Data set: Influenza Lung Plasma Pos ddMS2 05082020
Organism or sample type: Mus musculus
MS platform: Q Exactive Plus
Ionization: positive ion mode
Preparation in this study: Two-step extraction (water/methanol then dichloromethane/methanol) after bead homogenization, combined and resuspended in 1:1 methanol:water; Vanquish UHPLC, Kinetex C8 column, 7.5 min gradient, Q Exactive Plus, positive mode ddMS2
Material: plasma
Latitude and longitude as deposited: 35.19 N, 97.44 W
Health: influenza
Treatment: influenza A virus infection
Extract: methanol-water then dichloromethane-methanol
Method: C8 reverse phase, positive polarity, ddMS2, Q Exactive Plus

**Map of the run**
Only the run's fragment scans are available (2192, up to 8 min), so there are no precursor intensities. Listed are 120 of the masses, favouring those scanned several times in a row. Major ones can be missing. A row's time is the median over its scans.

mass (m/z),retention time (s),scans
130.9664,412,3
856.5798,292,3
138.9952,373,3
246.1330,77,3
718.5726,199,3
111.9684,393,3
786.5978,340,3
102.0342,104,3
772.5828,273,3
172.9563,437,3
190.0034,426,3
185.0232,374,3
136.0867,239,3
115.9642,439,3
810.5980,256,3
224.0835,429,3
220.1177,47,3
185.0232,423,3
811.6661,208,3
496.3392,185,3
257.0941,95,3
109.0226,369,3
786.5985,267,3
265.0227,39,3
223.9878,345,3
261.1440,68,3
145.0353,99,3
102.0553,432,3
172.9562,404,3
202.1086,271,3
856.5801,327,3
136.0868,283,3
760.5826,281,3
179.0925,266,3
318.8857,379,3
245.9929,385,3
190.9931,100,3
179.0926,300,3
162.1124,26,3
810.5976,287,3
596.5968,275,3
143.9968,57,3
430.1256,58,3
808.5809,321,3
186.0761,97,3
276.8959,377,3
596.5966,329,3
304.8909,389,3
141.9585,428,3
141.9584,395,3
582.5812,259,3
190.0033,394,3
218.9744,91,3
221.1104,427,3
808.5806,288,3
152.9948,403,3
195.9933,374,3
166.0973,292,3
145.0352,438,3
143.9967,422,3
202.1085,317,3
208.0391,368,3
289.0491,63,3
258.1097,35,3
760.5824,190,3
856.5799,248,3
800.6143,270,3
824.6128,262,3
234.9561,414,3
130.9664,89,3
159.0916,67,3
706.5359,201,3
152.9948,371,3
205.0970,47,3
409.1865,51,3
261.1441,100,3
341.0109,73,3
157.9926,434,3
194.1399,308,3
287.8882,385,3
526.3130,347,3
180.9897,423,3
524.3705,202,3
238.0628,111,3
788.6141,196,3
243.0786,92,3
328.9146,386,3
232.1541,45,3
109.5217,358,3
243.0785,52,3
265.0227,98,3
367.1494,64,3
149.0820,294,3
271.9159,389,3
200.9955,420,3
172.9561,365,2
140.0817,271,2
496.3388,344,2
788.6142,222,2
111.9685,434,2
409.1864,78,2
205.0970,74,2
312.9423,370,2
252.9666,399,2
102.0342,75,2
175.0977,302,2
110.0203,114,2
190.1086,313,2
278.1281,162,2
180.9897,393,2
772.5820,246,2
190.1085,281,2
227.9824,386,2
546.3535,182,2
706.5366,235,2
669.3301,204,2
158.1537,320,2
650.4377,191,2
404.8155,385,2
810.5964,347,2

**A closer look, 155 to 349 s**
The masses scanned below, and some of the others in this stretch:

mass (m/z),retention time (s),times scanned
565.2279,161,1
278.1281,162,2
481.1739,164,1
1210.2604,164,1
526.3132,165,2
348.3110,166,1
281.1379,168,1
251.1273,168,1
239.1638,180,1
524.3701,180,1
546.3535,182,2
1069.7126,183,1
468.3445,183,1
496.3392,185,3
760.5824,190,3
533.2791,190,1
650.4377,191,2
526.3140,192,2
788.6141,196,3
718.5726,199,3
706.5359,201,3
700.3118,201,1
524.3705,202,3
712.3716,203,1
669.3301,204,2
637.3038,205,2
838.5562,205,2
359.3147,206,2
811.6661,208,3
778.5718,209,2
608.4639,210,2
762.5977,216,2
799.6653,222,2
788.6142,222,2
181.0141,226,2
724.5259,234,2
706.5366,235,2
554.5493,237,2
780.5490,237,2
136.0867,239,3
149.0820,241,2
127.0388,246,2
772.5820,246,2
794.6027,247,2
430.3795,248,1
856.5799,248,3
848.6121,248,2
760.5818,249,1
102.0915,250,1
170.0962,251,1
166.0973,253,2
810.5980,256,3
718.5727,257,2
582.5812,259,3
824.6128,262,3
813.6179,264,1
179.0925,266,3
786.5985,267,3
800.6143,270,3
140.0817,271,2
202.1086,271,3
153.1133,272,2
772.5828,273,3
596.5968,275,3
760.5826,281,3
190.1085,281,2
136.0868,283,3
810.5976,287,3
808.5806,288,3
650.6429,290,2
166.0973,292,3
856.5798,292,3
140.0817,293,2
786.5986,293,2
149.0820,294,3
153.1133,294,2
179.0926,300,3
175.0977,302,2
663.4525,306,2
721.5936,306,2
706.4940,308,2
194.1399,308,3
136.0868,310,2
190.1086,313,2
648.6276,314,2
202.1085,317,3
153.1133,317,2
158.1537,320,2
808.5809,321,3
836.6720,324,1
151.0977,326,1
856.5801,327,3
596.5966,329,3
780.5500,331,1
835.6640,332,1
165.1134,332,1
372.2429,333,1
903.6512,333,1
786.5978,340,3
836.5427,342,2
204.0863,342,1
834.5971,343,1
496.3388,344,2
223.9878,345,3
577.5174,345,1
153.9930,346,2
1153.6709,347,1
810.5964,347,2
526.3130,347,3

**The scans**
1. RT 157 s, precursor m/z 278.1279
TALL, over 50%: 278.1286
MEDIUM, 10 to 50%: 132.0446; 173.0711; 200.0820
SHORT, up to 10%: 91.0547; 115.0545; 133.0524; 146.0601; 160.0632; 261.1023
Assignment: Neutral losses: C6H6 (benzene) to 200.0820. Level 3: C17H15N3O | [M+H]+ | Coelenteramine or isomer | Nc1ncc(-c2ccc(O)cc2)nc1Cc1ccccc1

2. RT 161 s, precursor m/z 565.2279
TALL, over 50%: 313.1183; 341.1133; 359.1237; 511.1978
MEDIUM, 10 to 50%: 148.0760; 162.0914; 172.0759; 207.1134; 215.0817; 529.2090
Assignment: Fragments: 359.1237 C16H18F3N2O4+, 341.1133 C16H16F3N2O3+, 207.1134 C11H15N2O2+. Level 4: C32H31F3N2O4 | [M+H]+.

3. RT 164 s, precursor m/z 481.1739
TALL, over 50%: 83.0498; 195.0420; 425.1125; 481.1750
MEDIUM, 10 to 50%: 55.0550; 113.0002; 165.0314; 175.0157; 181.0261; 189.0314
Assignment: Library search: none. No confident formula. Neutral losses: C4H8 to 425.1125. Low-mass fragments fit 83.0498 C5H7O+, 55.0550 C4H7+.

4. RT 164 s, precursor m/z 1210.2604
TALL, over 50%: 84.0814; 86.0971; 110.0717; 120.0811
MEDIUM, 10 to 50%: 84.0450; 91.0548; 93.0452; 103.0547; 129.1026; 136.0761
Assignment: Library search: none. No confident formula. Low-mass fragments fit 120.0811 C8H10N+, 110.0717 C5H8N3+, 86.0971 C5H12N+, 84.0814 C5H10N+, 84.0450 C4H6NO+. Commonly read as 120.0811 (phenylalanine immonium), 110.0717 (histidine immonium), 86.0971 (leucine or isoleucine immonium), though other structures fit.

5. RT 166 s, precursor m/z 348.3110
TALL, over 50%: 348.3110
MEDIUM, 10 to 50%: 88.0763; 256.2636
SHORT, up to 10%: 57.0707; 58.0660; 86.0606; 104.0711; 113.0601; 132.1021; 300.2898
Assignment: Assigned ions: 300.2898 C18H38NO2+, 256.2636 C16H34NO+, 88.0763 C4H10NO+. Composition C19H42NO4+; not identified further. Confidence 0.97.

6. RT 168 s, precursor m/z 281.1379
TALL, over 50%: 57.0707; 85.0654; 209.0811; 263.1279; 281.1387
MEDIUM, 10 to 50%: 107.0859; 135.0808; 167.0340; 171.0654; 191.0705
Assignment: Fragments: 209.0811 C11H13O4+, 57.0707 C4H9+. Composition C15H21O5+; not identified further. Confidence 1.00.

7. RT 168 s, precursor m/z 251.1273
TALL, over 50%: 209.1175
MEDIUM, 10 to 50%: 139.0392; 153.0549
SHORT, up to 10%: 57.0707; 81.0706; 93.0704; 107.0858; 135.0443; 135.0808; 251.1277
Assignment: Assigned product ions: 209.1175 C12H17O3+, 153.0549 C8H9O3+, 139.0392 C7H7O3+. Composition C14H19O4+; not identified further. Confidence 1.00.
Ranked candidates:
  CCCCCc1oc(CCC(=O)O)c(C(=O)O)c1C as [M+H-H2O]+ 12%
  (7-methoxy-2,2-dimethyl-3,4-dihydrochromen-6-yl) acetate, COc1cc2c(cc1OC(C)=O)CCC(C)(C)O2 as [M+H]+ 10%
  none of these 78%

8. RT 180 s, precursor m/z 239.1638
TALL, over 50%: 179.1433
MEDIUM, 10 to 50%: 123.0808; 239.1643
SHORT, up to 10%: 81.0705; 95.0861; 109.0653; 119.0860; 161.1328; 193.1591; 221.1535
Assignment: Peaks explained: 193.1591 C13H21O+, 179.1433 C12H19O+, 123.0808 C8H11O+, 109.0653 C7H9O+. Composition C14H23O3+; not identified further. Confidence 1.00.

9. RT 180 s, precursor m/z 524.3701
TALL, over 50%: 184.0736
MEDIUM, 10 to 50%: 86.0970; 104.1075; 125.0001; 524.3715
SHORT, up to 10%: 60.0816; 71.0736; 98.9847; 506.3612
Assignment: Peaks explained: 184.0736 C5H15NO4P+, 86.0970 C5H12N+. Level 3: LPC 18:0 | C26H54NO7P | [M+H]+. The spectrum gives chain length, not branching or attachment site.

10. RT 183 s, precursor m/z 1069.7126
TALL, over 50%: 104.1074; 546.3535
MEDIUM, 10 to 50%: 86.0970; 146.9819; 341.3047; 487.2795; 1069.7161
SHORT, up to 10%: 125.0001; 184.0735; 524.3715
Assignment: Elutes with scan 9, and together they fit one molecule, C26H54NO7P, as [M+H]+ there and [2M+Na]+ here. That would make the ion C52H108N2NaO14P2+.

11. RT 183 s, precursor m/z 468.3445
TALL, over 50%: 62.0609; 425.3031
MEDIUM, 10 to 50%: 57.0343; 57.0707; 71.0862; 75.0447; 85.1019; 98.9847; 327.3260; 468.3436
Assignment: Fragments: 425.3031 C21H46O6P+, 98.9847 H4O4P+, 75.0447 C3H7O2+, 71.0862 C5H11+, 62.0609 C2H8NO+, 57.0707 C4H9+. Composition C23H51NO6P+; not identified further. Confidence 1.00.

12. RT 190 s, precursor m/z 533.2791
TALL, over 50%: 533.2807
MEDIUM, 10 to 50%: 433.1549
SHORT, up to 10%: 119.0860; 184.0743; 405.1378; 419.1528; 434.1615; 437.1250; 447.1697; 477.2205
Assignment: Fragments: 477.2205 C31H29N2O3+, 433.1549 C28H21N2O3+, 119.0860 C9H11+. Ion C35H37N2O3+, likely [M+H]+ of C35H36N2O3; structure open. Confidence 0.92. Likely class: Benzopyrans.

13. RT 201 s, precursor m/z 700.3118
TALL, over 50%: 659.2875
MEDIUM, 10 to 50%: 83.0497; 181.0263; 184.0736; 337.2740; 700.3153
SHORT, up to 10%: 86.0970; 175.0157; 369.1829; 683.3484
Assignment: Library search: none. No confident formula. Low-mass fragments fit 86.0970 C5H12N+, 83.0497 C5H7O+.

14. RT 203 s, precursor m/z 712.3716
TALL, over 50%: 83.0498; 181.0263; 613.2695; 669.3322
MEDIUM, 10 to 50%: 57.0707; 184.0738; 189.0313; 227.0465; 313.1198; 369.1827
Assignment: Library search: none. No confident formula. Low-mass fragments fit 83.0498 C5H7O+, 57.0707 C4H9+.

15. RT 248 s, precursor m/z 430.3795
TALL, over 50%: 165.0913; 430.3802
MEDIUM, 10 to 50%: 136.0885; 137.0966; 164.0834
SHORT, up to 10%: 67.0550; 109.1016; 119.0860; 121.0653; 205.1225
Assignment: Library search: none. Tentative formulas, best first: C25H53NO2P+ 0.10. Low-mass fragments fit 137.0966 C9H13O+, 121.0653 C8H9O+.

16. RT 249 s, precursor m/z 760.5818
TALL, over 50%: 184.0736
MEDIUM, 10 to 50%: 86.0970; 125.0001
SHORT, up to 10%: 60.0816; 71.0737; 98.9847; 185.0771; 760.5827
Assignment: Assigned product ions: 184.0736 C5H15NO4P+, 86.0970 C5H12N+. Level 3: PC 34:1 | C42H82NO8P | [M+H]+.

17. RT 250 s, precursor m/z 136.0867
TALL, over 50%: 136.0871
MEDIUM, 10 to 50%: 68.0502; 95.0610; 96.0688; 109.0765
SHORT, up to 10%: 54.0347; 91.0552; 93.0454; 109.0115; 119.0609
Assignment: Fragments: 109.0765 C6H9N2+, 95.0610 C5H7N2+, 68.0502 C4H6N+. Composition C7H10N3+; not identified further. Confidence 1.00.

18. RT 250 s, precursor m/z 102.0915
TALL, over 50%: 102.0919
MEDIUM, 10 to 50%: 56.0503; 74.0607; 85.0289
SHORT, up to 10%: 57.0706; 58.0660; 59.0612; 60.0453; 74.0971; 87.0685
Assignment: Peaks explained: 74.0607 C3H8NO+, 56.0503 C3H6N+. Composition C5H12NO+; not identified further. Confidence 1.00.

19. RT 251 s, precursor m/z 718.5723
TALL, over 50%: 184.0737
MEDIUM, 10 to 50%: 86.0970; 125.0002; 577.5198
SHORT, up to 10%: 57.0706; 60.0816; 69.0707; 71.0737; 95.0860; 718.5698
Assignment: Fragments: 577.5198 C37H69O4+, 184.0737 C5H15NO4P+, 125.0002 C2H6O4P+, 86.0970 C5H12N+. ether phosphatidylcholine; PC O-32:1; C40H80NO7P; [M+H]+.

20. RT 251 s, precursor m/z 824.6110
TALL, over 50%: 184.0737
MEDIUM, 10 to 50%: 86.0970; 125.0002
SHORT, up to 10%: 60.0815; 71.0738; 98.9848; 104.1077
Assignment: Assigned ions: 184.0737 C5H15NO4P+, 125.0002 C2H6O4P+, 86.0970 C5H12N+, 60.0815 C3H10N+. Composition C47H87NO8P+; not identified further. Confidence 0.99. Likely class: Glycerophospholipids.

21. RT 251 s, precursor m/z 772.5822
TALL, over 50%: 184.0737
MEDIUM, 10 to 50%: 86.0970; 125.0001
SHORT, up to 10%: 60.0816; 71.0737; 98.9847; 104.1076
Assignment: Assigned ions: 184.0737 C5H15NO4P+, 125.0001 C2H6O4P+, 86.0970 C5H12N+. Composition C43H83NO8P+; not identified further. Confidence 0.99. Likely class: Glycerophospholipids.

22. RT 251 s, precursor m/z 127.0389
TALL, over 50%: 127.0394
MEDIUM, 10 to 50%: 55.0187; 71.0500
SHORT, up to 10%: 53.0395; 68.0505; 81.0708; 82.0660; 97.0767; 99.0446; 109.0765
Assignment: Peaks explained: 99.0446 C5H7O2+, 71.0500 C4H7O+, 55.0187 C3H3O+, 53.0395 C4H5+. Composition C6H7O3+; not identified further. Confidence 0.98.

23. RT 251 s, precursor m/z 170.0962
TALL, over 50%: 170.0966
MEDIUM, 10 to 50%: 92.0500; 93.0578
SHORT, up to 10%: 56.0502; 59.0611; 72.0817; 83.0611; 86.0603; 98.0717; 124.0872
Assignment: Fragments: 92.0500 C6H6N+, 56.0502 C3H6N+. Composition C12H12N+; not identified further. Confidence 1.00. Likely class: Benzene and substituted derivatives.

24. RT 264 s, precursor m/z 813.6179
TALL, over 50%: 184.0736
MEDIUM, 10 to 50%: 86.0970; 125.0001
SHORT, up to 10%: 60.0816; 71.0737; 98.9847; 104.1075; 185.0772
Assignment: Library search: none. No confident formula. Low-mass fragments fit 86.0970 C5H12N+, 60.0816 C3H10N+.

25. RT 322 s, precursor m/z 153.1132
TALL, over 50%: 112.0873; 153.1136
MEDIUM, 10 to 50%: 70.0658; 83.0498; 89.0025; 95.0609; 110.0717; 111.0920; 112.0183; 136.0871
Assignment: Composition C7H13N4+; not identified further. Confidence 0.94.

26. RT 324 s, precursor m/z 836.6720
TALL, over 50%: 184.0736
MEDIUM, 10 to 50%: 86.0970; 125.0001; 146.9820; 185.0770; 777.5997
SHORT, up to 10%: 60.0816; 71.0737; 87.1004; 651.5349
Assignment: Ion formula probably C47H93N2NaO6P+. What was isolated is the M+1 isotope of that ion. Confidence 0.80.

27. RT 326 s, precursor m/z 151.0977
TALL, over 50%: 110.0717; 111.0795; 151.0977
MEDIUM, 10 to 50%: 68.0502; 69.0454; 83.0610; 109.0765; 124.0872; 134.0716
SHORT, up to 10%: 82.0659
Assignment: Assigned ions: 134.0716 C7H8N3+, 124.0872 C6H10N3+, 110.0717 C5H8N3+, 109.0765 C6H9N2+, 83.0610 C4H7N2+, 69.0454 C3H5N2+. Composition C7H11N4+; not identified further. Confidence 0.99.

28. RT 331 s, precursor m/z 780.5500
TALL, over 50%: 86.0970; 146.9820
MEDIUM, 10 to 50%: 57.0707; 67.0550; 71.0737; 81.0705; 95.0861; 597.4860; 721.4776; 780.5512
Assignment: Fragment formulas: 721.4776 C39H71NaO8P+, 146.9820 C2H5NaO4P+, 86.0970 C5H12N+, 81.0705 C6H9+. Composition C42H80NNaO8P+; not identified further. Confidence 0.96.

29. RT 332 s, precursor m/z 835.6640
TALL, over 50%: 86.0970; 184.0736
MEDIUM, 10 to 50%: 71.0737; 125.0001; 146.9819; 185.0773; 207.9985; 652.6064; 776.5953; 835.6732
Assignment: Fragment formulas: 776.5953 C44H84NNaO6P+, 86.0970 C5H12N+. Composition C47H93N2NaO6P+; not identified further. Confidence 0.92.

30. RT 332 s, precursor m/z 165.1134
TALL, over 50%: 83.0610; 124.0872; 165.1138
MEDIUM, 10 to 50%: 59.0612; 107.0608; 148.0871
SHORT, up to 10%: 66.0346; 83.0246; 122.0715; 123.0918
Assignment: Assigned product ions: 148.0871 C8H10N3+, 124.0872 C6H10N3+, 107.0608 C6H7N2+, 83.0610 C4H7N2+. Composition C8H13N4+; not identified further. Confidence 1.00.

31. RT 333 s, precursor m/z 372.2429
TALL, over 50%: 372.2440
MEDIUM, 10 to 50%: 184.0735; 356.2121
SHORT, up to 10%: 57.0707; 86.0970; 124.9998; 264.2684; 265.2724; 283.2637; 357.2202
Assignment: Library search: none. No confident formula. Low-mass fragments fit 86.0970 C5H12N+, 57.0707 C4H9+.

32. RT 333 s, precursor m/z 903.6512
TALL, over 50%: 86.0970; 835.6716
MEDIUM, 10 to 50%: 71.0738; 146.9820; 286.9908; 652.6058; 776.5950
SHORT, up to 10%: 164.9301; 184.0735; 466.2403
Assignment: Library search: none. No confident formula. Low-mass fragments fit 86.0970 C5H12N+.

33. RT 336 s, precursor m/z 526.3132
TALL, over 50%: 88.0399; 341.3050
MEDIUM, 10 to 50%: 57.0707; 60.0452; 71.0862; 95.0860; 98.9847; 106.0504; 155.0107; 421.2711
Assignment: Assigned ions: 341.3050 C21H41O3+, 98.9847 H4O4P+, 88.0399 C3H6NO2+. Lipid LPS 18:0 (C24H48NO9P, [M+H]+); chains and positions are not fixed. Confidence 0.95.

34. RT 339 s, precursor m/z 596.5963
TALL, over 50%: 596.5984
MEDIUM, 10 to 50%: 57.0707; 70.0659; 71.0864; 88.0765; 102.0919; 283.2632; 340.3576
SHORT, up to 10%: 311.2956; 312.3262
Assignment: Peaks explained: 340.3576 C22H46NO+, 283.2632 C18H35O2+. Composition C38H78NO3+; not identified further. Confidence 1.00.

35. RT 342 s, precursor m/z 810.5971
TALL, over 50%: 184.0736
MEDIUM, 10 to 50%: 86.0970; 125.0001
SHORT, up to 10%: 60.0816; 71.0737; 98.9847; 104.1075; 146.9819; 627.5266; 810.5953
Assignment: Fragment formulas: 184.0736 C5H15NO4P+, 125.0001 C2H6O4P+, 86.0970 C5H12N+. Ion C46H85NO8P+, likely [M+H]+ of C46H84NO8P; structure open. Confidence 0.94.

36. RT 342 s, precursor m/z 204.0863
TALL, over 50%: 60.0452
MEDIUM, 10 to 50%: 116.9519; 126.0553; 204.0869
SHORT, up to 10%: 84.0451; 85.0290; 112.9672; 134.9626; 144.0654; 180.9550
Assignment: Fragment formulas: 126.0553 C6H8NO2+, 84.0451 C4H6NO+, 60.0452 C2H6NO+. Composition C8H14NO5+; not identified further. Confidence 0.99.

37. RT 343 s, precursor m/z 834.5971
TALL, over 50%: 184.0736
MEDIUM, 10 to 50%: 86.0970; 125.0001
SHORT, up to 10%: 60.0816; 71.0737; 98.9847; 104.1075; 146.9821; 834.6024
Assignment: Fragment formulas: 184.0736 C5H15NO4P+, 125.0001 C2H6O4P+, 86.0970 C5H12N+, 60.0816 C3H10N+. Lipid PC 40:6 (C48H84NO8P, [M+H]+); chains and positions are not fixed. Confidence 0.99.

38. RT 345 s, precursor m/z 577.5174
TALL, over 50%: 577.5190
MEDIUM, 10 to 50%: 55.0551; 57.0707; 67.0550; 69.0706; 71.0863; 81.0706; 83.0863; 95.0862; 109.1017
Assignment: Peaks explained: 95.0862 C7H11+, 81.0706 C6H9+. Ion formula probably C37H69O4+.

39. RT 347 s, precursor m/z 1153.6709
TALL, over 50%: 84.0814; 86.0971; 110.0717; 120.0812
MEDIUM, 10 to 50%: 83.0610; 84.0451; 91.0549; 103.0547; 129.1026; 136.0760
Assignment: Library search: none. No confident formula. Low-mass fragments fit 120.0812 C8H10N+, 110.0717 C5H8N3+, 86.0971 C5H12N+, 84.0814 C5H10N+, 84.0451 C4H6NO+. Commonly read as 120.0812 (phenylalanine immonium), 110.0717 (histidine immonium), 86.0971 (leucine or isoleucine immonium), though other structures fit.

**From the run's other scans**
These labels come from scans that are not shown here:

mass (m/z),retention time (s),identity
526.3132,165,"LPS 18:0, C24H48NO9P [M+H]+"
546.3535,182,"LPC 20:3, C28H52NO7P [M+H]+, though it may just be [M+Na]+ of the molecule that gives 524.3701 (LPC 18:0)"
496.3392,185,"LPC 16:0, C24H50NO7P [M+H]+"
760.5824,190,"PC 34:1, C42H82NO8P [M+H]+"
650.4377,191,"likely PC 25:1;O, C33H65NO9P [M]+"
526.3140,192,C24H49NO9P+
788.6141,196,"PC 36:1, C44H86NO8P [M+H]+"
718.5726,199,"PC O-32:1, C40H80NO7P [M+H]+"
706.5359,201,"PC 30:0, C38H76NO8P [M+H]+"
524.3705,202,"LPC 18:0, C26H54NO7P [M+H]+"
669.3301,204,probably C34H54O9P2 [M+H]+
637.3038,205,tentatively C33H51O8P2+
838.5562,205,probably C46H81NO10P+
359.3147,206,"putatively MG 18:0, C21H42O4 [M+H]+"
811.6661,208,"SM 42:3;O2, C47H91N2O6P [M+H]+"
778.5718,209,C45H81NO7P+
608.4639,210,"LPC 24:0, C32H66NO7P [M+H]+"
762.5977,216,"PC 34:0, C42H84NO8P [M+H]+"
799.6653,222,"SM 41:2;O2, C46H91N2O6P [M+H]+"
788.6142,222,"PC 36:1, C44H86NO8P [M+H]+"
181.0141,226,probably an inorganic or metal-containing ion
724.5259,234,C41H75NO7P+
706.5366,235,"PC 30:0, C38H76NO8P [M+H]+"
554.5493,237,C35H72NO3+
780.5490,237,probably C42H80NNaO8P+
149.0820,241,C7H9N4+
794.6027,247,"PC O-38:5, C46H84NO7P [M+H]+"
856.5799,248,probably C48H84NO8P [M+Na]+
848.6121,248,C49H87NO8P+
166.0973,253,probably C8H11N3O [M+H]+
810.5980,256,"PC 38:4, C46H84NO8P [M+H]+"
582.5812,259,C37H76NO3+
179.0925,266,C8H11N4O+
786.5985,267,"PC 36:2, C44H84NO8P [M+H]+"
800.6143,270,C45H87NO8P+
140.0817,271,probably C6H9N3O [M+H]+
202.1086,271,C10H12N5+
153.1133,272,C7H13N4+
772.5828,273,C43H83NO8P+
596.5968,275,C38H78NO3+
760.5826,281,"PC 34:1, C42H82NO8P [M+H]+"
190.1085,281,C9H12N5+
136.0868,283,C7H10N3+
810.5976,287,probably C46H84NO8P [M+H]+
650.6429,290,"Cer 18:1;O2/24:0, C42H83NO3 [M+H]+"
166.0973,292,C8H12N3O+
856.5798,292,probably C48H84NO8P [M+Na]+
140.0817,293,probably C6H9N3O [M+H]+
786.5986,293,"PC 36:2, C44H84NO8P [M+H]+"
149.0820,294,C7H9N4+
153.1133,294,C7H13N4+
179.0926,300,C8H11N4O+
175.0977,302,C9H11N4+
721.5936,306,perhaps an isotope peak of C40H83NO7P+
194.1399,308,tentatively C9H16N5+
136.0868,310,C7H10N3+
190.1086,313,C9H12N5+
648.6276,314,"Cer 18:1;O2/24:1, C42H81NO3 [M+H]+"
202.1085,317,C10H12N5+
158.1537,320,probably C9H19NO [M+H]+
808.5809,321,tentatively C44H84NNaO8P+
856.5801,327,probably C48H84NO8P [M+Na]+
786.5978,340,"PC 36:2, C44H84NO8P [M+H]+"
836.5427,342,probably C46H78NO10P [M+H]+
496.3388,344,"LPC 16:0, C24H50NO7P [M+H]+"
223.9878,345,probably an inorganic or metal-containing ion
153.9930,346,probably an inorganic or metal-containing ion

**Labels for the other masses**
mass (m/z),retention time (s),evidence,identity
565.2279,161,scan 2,probably C32H31F3N2O4 [M+H]+
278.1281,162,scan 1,"tentatively Coelenteramine or an isomer, C17H15N3O [M+H]+"
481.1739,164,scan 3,unassigned
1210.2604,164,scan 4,unassigned
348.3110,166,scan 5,C19H42NO4+
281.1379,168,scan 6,C15H21O5+
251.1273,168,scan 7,C14H19O4+
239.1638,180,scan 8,C14H23O3+
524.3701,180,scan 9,"LPC 18:0, C26H54NO7P [M+H]+"
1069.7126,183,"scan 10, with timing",probably [2M+Na]+ of the molecule that gives 524.3701 (LPC 18:0)
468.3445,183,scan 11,C23H51NO6P+
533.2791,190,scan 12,probably C35H36N2O3 [M+H]+
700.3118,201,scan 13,unassigned
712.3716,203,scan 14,unassigned
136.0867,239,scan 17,C7H10N3+
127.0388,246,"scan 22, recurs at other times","C6H7O3+ (perhaps background, or a peak's tail)"
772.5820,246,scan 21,C43H83NO8P+
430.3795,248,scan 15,unassigned
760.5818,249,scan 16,"PC 34:1, C42H82NO8P [M+H]+"
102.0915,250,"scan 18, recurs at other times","C5H12NO+ (perhaps background, or a peak's tail)"
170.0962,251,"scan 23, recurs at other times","C12H12N+ (perhaps background, or a peak's tail)"
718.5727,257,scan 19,"PC O-32:1, C40H80NO7P [M+H]+"
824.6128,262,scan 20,C47H87NO8P+
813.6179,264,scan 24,unassigned
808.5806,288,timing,probably [M+Na]+ of the molecule that gives 786.5986 (PC 36:2)
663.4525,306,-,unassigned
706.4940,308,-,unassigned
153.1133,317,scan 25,C7H13N4+
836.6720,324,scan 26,perhaps an isotope peak of C47H93N2NaO6P+
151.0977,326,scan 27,C7H11N4+
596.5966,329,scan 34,C38H78NO3+
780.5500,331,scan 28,C42H80NNaO8P+
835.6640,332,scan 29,C47H93N2NaO6P+
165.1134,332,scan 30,C8H13N4+
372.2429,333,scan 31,unassigned
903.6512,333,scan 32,unassigned
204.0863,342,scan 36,C8H14NO5+
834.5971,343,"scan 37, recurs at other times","PC 40:6, C48H84NO8P [M+H]+ (perhaps background, or a peak's tail)"
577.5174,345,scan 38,tentatively C37H69O4+
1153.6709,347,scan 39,unassigned
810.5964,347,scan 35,probably C46H84NO8P [M+H]+
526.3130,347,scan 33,"LPS 18:0, C24H48NO9P [M+H]+"

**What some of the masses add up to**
- At 180 s, 2 masses probably come from one molecule, LPC 18:0 (C26H54NO7P): 524.3701 [M+H]+ and 1069.7126 [2M+Na]+.
- At 293 s, 2 masses probably come from one molecule, PC 36:2 (C44H84NO8P): 786.5986 [M+H]+ and 808.5806 [M+Na]+.